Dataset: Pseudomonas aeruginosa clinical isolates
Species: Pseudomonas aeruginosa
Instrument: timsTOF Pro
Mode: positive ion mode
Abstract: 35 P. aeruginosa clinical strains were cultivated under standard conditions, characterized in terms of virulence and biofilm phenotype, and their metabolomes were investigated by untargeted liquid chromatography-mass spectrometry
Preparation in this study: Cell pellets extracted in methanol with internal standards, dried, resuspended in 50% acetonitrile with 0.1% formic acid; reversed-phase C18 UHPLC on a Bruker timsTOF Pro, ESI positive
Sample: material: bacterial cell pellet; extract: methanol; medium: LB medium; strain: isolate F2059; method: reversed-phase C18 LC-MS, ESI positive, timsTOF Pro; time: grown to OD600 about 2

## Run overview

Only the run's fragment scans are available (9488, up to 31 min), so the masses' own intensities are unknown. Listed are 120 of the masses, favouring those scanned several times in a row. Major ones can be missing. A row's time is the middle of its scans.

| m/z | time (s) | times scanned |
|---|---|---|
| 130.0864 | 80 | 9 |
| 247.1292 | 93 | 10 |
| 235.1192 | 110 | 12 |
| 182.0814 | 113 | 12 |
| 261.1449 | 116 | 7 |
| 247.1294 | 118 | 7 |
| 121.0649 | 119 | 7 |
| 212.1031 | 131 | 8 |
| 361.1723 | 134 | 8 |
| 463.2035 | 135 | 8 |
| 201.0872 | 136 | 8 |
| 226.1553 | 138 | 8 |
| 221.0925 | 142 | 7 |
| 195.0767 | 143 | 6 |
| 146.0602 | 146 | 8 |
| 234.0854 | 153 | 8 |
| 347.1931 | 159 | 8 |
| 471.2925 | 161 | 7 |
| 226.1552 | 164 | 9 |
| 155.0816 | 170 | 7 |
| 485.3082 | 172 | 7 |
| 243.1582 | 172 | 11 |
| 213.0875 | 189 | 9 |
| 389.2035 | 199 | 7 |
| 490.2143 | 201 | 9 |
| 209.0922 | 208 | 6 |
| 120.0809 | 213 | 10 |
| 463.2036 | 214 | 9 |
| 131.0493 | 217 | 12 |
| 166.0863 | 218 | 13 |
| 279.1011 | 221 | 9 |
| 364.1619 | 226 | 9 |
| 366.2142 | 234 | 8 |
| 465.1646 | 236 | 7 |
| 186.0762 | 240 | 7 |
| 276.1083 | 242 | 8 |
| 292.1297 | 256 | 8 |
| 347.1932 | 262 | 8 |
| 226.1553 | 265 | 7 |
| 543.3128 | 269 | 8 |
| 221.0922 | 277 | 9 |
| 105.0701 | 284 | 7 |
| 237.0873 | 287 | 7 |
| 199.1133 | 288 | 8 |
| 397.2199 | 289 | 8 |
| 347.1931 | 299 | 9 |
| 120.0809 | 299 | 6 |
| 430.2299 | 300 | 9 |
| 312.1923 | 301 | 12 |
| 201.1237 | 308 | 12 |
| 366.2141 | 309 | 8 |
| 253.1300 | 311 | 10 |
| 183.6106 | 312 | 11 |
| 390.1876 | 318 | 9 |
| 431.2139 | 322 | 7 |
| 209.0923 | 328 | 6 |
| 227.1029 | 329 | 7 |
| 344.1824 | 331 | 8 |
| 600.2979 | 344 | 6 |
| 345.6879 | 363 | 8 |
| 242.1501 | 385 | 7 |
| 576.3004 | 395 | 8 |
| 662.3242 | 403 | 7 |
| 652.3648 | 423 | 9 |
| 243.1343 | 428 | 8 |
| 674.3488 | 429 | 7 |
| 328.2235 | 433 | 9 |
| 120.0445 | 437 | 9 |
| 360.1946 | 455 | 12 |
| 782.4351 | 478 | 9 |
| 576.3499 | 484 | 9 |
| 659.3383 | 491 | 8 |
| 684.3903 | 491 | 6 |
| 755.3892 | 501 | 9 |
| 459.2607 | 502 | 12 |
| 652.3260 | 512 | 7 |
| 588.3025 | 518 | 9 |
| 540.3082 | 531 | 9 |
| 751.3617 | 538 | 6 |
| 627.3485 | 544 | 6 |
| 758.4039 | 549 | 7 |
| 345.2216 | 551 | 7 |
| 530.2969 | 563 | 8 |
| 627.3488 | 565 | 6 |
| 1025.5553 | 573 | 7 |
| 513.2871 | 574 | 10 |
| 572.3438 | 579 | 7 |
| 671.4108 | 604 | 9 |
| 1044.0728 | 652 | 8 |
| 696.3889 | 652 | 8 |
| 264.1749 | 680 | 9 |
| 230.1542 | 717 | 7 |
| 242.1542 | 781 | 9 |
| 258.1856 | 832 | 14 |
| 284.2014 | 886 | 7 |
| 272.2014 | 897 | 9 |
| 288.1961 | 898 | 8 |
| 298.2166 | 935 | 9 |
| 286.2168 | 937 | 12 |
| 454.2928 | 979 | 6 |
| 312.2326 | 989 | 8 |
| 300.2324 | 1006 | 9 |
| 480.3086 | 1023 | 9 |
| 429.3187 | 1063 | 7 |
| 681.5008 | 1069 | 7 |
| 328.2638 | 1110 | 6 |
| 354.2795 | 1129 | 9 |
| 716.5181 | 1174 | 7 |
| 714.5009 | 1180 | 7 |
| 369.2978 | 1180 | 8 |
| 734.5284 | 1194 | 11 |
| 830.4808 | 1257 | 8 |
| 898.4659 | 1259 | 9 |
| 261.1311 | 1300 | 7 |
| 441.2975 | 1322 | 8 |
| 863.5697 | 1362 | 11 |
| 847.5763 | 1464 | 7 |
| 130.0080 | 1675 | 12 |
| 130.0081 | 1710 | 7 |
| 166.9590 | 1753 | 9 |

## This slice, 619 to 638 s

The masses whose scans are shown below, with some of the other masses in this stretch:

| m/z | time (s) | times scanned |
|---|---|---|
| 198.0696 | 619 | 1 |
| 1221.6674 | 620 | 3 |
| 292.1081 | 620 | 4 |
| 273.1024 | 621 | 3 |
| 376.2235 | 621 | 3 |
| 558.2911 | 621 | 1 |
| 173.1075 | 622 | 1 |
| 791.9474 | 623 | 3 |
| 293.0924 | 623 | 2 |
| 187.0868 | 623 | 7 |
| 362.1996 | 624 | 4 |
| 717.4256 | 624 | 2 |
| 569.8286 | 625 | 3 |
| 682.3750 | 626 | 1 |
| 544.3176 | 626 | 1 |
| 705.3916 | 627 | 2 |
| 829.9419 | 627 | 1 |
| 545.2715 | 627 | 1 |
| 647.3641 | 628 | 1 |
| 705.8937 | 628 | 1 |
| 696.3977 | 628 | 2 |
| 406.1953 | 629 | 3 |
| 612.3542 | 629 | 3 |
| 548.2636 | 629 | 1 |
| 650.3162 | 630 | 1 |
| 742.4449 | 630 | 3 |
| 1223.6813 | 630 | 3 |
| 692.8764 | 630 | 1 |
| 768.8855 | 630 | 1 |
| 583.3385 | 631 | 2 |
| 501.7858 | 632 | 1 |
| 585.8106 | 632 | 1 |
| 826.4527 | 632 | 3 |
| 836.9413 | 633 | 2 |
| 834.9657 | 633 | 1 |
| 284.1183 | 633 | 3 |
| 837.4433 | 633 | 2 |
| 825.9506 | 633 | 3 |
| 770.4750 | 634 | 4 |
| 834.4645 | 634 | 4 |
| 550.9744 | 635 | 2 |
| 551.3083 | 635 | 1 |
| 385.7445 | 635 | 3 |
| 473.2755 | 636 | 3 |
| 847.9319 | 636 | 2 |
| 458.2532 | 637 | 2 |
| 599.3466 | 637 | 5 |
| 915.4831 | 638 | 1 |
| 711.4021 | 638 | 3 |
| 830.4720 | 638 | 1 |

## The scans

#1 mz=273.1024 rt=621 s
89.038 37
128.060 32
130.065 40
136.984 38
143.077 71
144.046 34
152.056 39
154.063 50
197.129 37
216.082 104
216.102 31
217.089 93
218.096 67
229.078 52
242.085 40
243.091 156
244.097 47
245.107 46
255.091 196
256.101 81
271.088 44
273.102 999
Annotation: Ion C18H13N2O+, likely [M+H]+ of C18H12N2O; structure open. (p = 0.74).
Peak assignments: 89.038 C7H5+; 130.065 C9H8N+; 216.082 C16H10N+ (loss of C2H3NO); 217.089 C16H11N+•; 218.096 C16H12N+ (loss of C2HNO); 242.085 C17H10N2+•; 243.091 C17H11N2+ (loss of CH2O); 245.107 C17H13N2+ (loss of CO); 255.091 C18H11N2+ (loss of H2O); 256.101 C18H12N2+•; 273.102 C18H13N2O+ (precursor)
Candidates for C18H12N2O [M+H]+, with the chance of each: 9-(4-hydroxyphenyl)-2,7-phenanthroline, Oc1ccc(-c2cnc3ccc4ccncc4c3c2)cc1 0.22; Oc1ccccc1-c1cnc2ccc3ccncc3c2c1 (in silico) 0.04; other 0.74

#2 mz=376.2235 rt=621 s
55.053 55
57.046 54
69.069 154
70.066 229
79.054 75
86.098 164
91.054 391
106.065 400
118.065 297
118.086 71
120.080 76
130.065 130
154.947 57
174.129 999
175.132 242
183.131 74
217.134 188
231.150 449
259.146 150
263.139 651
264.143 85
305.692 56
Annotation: Best ion formula, uncertain: C20H30N3O4+. (p = 0.88). Likely class: Carboxylic acids and derivatives.
Peak assignments: 55.053 C4H7+; 57.046 C2H5N2+; 69.069 C5H9+; 70.066 C4H8N+; 79.054 C6H7+; 91.054 C7H7+; 106.065 C7H8N+; 118.065 C8H8N+; 118.086 C5H12NO2+; 130.065 C9H8N+; 174.129 C12H16N+; 217.134 C13H17N2O+; 231.150 C14H19N2O+; 263.139 C14H19N2O3+

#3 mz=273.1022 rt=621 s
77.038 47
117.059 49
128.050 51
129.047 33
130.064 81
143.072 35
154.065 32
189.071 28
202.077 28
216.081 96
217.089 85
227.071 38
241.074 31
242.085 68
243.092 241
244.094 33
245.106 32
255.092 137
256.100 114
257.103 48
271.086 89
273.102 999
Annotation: Ion C18H13N2O+, likely [M+H]+ of C18H12N2O; structure open. (p = 0.93).
Peak assignments: 77.038 C6H5+; 128.050 C9H6N+; 154.065 C11H8N+; 189.071 C15H9+ (loss of C3H4N2O); 216.081 C16H10N+ (loss of C2H3NO); 217.089 C16H11N+•; 242.085 C17H10N2+•; 243.092 C17H11N2+ (loss of CH2O); 255.092 C18H11N2+ (loss of H2O); 256.100 C18H12N2+•; 273.102 C18H13N2O+ (precursor)
Candidates for C18H12N2O [M+H]+, with the chance of each: 3-(quinolin-6-ylmethylidene)-1H-indol-2-one, O=C1Nc2ccccc2C1=Cc1ccc2ncccc2c1 0.07; 3-(quinolin-4-ylmethylidene)-1H-indol-2-one, O=C1Nc2ccccc2C1=Cc1ccnc2ccccc12 0.04; other 0.89

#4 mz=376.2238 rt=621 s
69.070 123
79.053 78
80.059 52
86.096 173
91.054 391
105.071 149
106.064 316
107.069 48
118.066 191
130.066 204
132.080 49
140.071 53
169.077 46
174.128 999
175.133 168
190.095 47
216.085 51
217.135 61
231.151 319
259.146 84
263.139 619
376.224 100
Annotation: Best ion formula, uncertain: C20H30N3O4+. (p = 0.88). Likely class: Carboxylic acids and derivatives.
Peak assignments: 69.070 C5H9+; 79.053 C6H7+; 86.096 C5H12N+; 91.054 C7H7+; 105.071 C8H9+; 106.064 C7H8N+; 118.066 C8H8N+; 130.066 C9H8N+; 132.080 C9H10N+; 140.071 C7H10NO2+; 169.077 C11H9N2+; 174.128 C12H16N+; 217.135 C13H17N2O+; 263.139 C14H19N2O3+; 376.224 C20H30N3O4+ (precursor)

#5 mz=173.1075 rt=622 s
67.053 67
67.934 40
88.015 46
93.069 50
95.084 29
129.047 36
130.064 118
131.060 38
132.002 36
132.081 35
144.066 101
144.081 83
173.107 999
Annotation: Best ion formula, uncertain: C11H13N2+.

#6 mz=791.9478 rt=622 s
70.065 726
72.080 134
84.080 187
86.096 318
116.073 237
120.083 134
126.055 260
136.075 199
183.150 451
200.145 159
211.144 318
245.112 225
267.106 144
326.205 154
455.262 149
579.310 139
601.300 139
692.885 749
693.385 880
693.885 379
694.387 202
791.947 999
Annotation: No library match. Formula: undetermined. Fragments with one fitting formula: 126.055 C6H8NO2+, 86.096 C5H12N+, 84.080 C5H10N+, 72.080 C4H10N+, 70.065 C4H8N+. Commonly read as 86.096 (leucine or isoleucine immonium), 84.080 (lysine or pipecolate immonium), 70.065 (proline immonium), though other structures fit.

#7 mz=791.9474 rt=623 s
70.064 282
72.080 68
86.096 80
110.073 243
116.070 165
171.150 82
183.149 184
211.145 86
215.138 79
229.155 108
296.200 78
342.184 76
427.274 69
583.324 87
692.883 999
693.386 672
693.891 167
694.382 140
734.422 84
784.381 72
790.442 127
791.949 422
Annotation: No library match. Formula: undetermined. Fragments with one fitting formula: 171.150 C9H19N2O+, 116.070 C5H10NO2+, 86.096 C5H12N+, 72.080 C4H10N+.

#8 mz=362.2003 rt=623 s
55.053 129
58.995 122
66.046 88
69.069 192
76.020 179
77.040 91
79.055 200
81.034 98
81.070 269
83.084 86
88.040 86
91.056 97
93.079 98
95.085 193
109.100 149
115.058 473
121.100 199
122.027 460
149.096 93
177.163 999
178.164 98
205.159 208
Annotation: Best ion formula, uncertain: C17H32NO5S+. A better scan would help confirm this. (p = 0.83).
Peak assignments: 58.995 C2H3S+; 79.055 C6H7+; 81.034 C5H5O+; 81.070 C6H9+; 88.040 C3H6NO2+; 95.085 C7H11+; 115.058 C6H11S+; 122.027 C3H8NO2S+; 149.096 C10H13O+; 177.163 C13H21+; 205.159 C14H21O+

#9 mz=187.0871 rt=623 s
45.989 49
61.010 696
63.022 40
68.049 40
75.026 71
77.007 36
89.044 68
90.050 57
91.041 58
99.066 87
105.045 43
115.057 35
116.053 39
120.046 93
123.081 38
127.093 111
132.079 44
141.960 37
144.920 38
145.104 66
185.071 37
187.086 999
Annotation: Best ion formula, uncertain: C11H11N2O+.

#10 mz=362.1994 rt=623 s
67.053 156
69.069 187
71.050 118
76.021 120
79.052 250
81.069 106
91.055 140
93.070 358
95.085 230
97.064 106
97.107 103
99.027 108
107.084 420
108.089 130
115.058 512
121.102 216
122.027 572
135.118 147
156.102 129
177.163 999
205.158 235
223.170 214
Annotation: Best ion formula, uncertain: C17H32NO5S+. A better scan would help confirm this. (p = 0.83).
Peak assignments: 71.050 C4H7O+; 76.021 C2H6NS+; 81.069 C6H9+; 91.055 C7H7+; 93.070 C7H9+; 95.085 C7H11+; 97.064 C6H9O+; 99.027 C5H7S+; 115.058 C6H11S+; 121.102 C9H13+; 122.027 C3H8NO2S+; 135.118 C10H15+; 156.102 C8H14NO2+; 177.163 C13H21+; 223.170 C14H23O2+

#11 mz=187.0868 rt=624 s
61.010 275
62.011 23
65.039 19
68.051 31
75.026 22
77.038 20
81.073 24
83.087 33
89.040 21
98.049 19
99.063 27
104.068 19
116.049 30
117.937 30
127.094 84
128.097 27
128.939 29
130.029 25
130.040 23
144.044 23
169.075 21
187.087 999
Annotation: Best ion formula, uncertain: C11H11N2O+. A better scan would help confirm this.

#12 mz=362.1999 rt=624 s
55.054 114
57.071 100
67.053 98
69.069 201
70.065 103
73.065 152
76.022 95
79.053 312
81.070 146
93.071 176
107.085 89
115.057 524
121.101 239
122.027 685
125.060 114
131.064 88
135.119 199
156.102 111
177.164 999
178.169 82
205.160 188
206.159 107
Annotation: Best ion formula, uncertain: C17H32NO5S+. (p = 0.85).
Peak assignments: 55.054 C4H7+; 57.071 C4H9+; 67.053 C5H7+; 69.069 C5H9+; 70.065 C4H8N+; 73.065 C4H9O+; 76.022 C2H6NS+; 81.070 C6H9+; 93.071 C7H9+; 107.085 C8H11+; 115.057 C6H11S+; 121.101 C9H13+; 122.027 C3H8NO2S+; 125.060 C7H9O2+; 156.102 C8H14NO2+; 177.164 C13H21+

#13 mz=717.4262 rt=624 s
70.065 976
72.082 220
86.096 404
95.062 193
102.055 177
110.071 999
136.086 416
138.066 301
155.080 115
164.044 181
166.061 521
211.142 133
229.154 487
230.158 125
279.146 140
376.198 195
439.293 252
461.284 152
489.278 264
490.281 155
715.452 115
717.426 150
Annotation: Best ion formula, uncertain: C35H57N8O8+. A better scan would help confirm this. (p = 0.77).
Peak assignments: 70.065 C4H8N+; 72.082 C4H10N+; 86.096 C5H12N+; 102.055 C4H8NO2+; 110.071 C5H8N3+; 136.086 C7H10N3+; 138.066 C6H8N3O+; 166.061 C7H8N3O2+; 279.146 C13H19N4O3+; 489.278 C19H37N8O7+; 490.281 C27H40NO7+; 717.426 C35H57N8O8+ (precursor)

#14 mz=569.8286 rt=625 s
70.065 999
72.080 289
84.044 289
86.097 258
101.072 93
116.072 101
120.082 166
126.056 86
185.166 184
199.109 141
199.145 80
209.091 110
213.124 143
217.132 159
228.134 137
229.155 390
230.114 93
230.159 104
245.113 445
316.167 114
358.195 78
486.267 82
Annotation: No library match. Formula: undetermined. Fragments with one fitting formula: 86.097 C5H12N+, 84.044 C4H6NO+, 72.080 C4H10N+, 70.065 C4H8N+. Commonly read as 86.097 (leucine or isoleucine immonium), 84.044 (glutamate or glutamine fragment), 70.065 (proline immonium), though other structures fit.

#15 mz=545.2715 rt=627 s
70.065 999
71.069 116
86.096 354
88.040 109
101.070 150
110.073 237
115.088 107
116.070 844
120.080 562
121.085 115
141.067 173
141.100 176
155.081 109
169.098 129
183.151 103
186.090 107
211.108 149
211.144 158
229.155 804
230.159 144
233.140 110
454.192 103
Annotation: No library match. Formula: undetermined. Fragments with one fitting formula: 120.080 C8H10N+, 116.070 C5H10NO2+, 88.040 C3H6NO2+, 86.096 C5H12N+, 70.065 C4H8N+. Commonly read as 120.080 (phenylalanine immonium), 86.096 (leucine or isoleucine immonium), 70.065 (proline immonium), though other structures fit.

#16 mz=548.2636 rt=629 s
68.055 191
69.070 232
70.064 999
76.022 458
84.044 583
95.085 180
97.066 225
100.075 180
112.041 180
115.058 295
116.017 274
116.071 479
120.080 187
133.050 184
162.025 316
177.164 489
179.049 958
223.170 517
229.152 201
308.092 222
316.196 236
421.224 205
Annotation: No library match. Formula: undetermined. Fragments with one fitting formula: 116.071 C5H10NO2+, 97.066 C6H9O+, 84.044 C4H6NO+, 69.070 C5H9+. Commonly read as 84.044 (glutamate or glutamine fragment), though other structures fit.

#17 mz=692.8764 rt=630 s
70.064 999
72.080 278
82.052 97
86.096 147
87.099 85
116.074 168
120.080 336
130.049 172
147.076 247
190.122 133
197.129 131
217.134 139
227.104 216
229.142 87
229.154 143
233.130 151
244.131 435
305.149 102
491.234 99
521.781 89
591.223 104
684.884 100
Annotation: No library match. Formula: undetermined. Fragments with one fitting formula: 130.049 C5H8NO3+, 86.096 C5H12N+.

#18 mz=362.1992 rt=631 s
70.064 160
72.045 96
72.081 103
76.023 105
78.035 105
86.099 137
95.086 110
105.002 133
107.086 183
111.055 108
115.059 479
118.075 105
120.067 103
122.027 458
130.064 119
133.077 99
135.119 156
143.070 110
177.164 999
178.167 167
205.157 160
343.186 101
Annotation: Best ion formula, uncertain: C17H32NO5S+. A better scan would help confirm this. (p = 0.83).
Peak assignments: 70.064 C4H8N+; 72.045 C3H6NO+; 72.081 C4H10N+; 95.086 C7H11+; 107.086 C8H11+; 115.059 C6H11S+; 122.027 C3H8NO2S+; 130.064 C9H8N+; 143.070 C7H11O3+; 177.164 C13H21+

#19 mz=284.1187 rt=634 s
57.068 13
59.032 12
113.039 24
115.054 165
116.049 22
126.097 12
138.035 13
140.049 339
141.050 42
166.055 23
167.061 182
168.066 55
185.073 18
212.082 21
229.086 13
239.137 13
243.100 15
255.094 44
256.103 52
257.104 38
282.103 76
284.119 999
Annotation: Ion C19H14N3+, likely [M+H]+ of C19H13N3; structure open. (p = 0.96).
Peak assignments: 113.039 C9H5+; 115.054 C9H7+; 116.049 C8H6N+; 140.049 C10H6N+; 167.061 C11H7N2+; 284.119 C19H14N3+ (precursor)
Candidates for C19H13N3 [M+H]+, with the chance of each: Eudistomin U, c1ccc2c(-c3nccc4c3[nH]c3ccccc34)c[nH]c2c1 0.41; Marinoquinoline E, c1ccc2c(c1)nc(-c1c[nH]c3ccccc13)c1[nH]ccc12 0.11; 4-(1H-indol-2-yl)-3H-pyrrolo[2,3-c]quinoline, c1ccc2[nH]c(-c3nc4ccccc4c4cc[nH]c34)cc2c1 0.04; 2-(1H-indol-3-yl)-1H-perimidine, c1cc2c3c(cccc3c1)NC(c1c[nH]c3ccccc13)=N2 0.04; other 0.40

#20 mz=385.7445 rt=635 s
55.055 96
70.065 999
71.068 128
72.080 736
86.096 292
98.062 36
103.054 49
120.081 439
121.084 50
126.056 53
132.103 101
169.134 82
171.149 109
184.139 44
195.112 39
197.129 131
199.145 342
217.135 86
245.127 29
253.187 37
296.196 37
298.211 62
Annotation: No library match. Formula: undetermined. Fragments with one fitting formula: 171.149 C9H19N2O+, 169.134 C9H17N2O+, 120.081 C8H10N+, 72.080 C4H10N+, 70.065 C4H8N+, 55.055 C4H7+. Commonly read as 120.081 (phenylalanine immonium), 70.065 (proline immonium), though other structures fit.

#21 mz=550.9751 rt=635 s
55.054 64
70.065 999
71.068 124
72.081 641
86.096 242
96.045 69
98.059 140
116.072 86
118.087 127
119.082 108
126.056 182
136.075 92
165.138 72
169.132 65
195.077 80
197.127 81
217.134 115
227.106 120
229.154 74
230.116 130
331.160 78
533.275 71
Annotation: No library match. Formula: undetermined. Fragments with one fitting formula: 165.138 C10H17N2+, 126.056 C6H8NO2+, 118.087 C5H12NO2+, 96.045 C5H6NO+, 86.096 C5H12N+, 72.081 C4H10N+, 70.065 C4H8N+, 55.054 C4H7+. Commonly read as 86.096 (leucine or isoleucine immonium), 70.065 (proline immonium), though other structures fit.

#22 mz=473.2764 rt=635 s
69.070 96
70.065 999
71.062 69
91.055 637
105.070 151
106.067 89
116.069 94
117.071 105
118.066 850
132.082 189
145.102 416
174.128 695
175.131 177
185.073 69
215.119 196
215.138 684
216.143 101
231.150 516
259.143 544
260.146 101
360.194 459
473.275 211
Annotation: Best ion formula, uncertain: C25H37N4O5+. (p = 0.71).
Peak assignments: 69.070 C5H9+; 70.065 C4H8N+; 91.055 C7H7+; 105.070 C8H9+; 117.071 C9H9+; 118.066 C8H8N+; 132.082 C9H10N+; 145.102 C11H13+; 174.128 C12H16N+; 215.138 C10H19N2O3+; 231.150 C14H19N2O+; 473.275 C25H37N4O5+ (precursor)

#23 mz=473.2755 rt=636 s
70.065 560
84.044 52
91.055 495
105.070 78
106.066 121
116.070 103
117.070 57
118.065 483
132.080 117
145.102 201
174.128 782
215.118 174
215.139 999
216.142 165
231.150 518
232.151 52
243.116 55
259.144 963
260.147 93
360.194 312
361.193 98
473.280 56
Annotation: Best ion formula, uncertain: C25H37N4O5+. (p = 0.71).
Peak assignments: 70.065 C4H8N+; 84.044 C4H6NO+; 91.055 C7H7+; 105.070 C8H9+; 106.066 C7H8N+; 116.070 C5H10NO2+; 117.070 C9H9+; 118.065 C8H8N+; 132.080 C9H10N+; 145.102 C11H13+; 174.128 C12H16N+; 215.118 C13H15N2O+; 215.139 C10H19N2O3+; 231.150 C14H19N2O+; 259.144 C15H19N2O2+; 361.193 C23H25N2O2+; 473.280 C25H37N4O5+ (precursor)

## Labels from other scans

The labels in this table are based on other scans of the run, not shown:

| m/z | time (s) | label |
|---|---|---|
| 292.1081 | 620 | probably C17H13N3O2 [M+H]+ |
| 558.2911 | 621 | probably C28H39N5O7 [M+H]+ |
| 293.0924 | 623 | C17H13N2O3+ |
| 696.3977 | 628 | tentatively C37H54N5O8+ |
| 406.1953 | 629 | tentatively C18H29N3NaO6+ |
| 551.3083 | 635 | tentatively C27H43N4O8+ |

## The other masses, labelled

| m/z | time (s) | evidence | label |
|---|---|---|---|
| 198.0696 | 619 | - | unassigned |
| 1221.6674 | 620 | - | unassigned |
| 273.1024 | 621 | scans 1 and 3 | probably C18H12N2O [M+H]+ |
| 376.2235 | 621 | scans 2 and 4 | tentatively C20H30N3O4+ |
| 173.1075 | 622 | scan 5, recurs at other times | tentatively C11H13N2+ (perhaps background, or a peak's tail) |
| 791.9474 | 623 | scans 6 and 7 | unassigned |
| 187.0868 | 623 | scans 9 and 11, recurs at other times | tentatively C11H11N2O+ (perhaps background, or a peak's tail) |
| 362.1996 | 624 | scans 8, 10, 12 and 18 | tentatively C17H32NO5S+ |
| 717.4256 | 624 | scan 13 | tentatively C35H57N8O8+ |
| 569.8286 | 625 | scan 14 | unassigned |
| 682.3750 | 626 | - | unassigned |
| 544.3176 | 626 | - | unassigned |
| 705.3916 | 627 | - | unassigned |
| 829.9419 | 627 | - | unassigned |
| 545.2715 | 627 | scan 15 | unassigned |
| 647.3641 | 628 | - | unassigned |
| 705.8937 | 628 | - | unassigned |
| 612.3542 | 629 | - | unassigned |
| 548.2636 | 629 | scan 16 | unassigned |
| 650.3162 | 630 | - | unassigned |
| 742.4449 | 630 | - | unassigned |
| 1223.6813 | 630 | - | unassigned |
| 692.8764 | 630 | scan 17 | unassigned |
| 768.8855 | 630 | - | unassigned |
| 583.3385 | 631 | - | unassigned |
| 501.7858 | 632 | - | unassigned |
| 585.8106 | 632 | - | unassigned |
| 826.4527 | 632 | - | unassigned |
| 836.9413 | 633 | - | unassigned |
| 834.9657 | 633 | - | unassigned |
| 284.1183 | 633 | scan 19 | probably C19H13N3 [M+H]+ |
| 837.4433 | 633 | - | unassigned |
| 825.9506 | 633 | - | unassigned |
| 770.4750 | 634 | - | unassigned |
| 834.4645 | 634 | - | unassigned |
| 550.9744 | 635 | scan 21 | unassigned |
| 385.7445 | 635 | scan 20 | unassigned |
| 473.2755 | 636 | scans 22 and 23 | tentatively C25H37N4O5+ |
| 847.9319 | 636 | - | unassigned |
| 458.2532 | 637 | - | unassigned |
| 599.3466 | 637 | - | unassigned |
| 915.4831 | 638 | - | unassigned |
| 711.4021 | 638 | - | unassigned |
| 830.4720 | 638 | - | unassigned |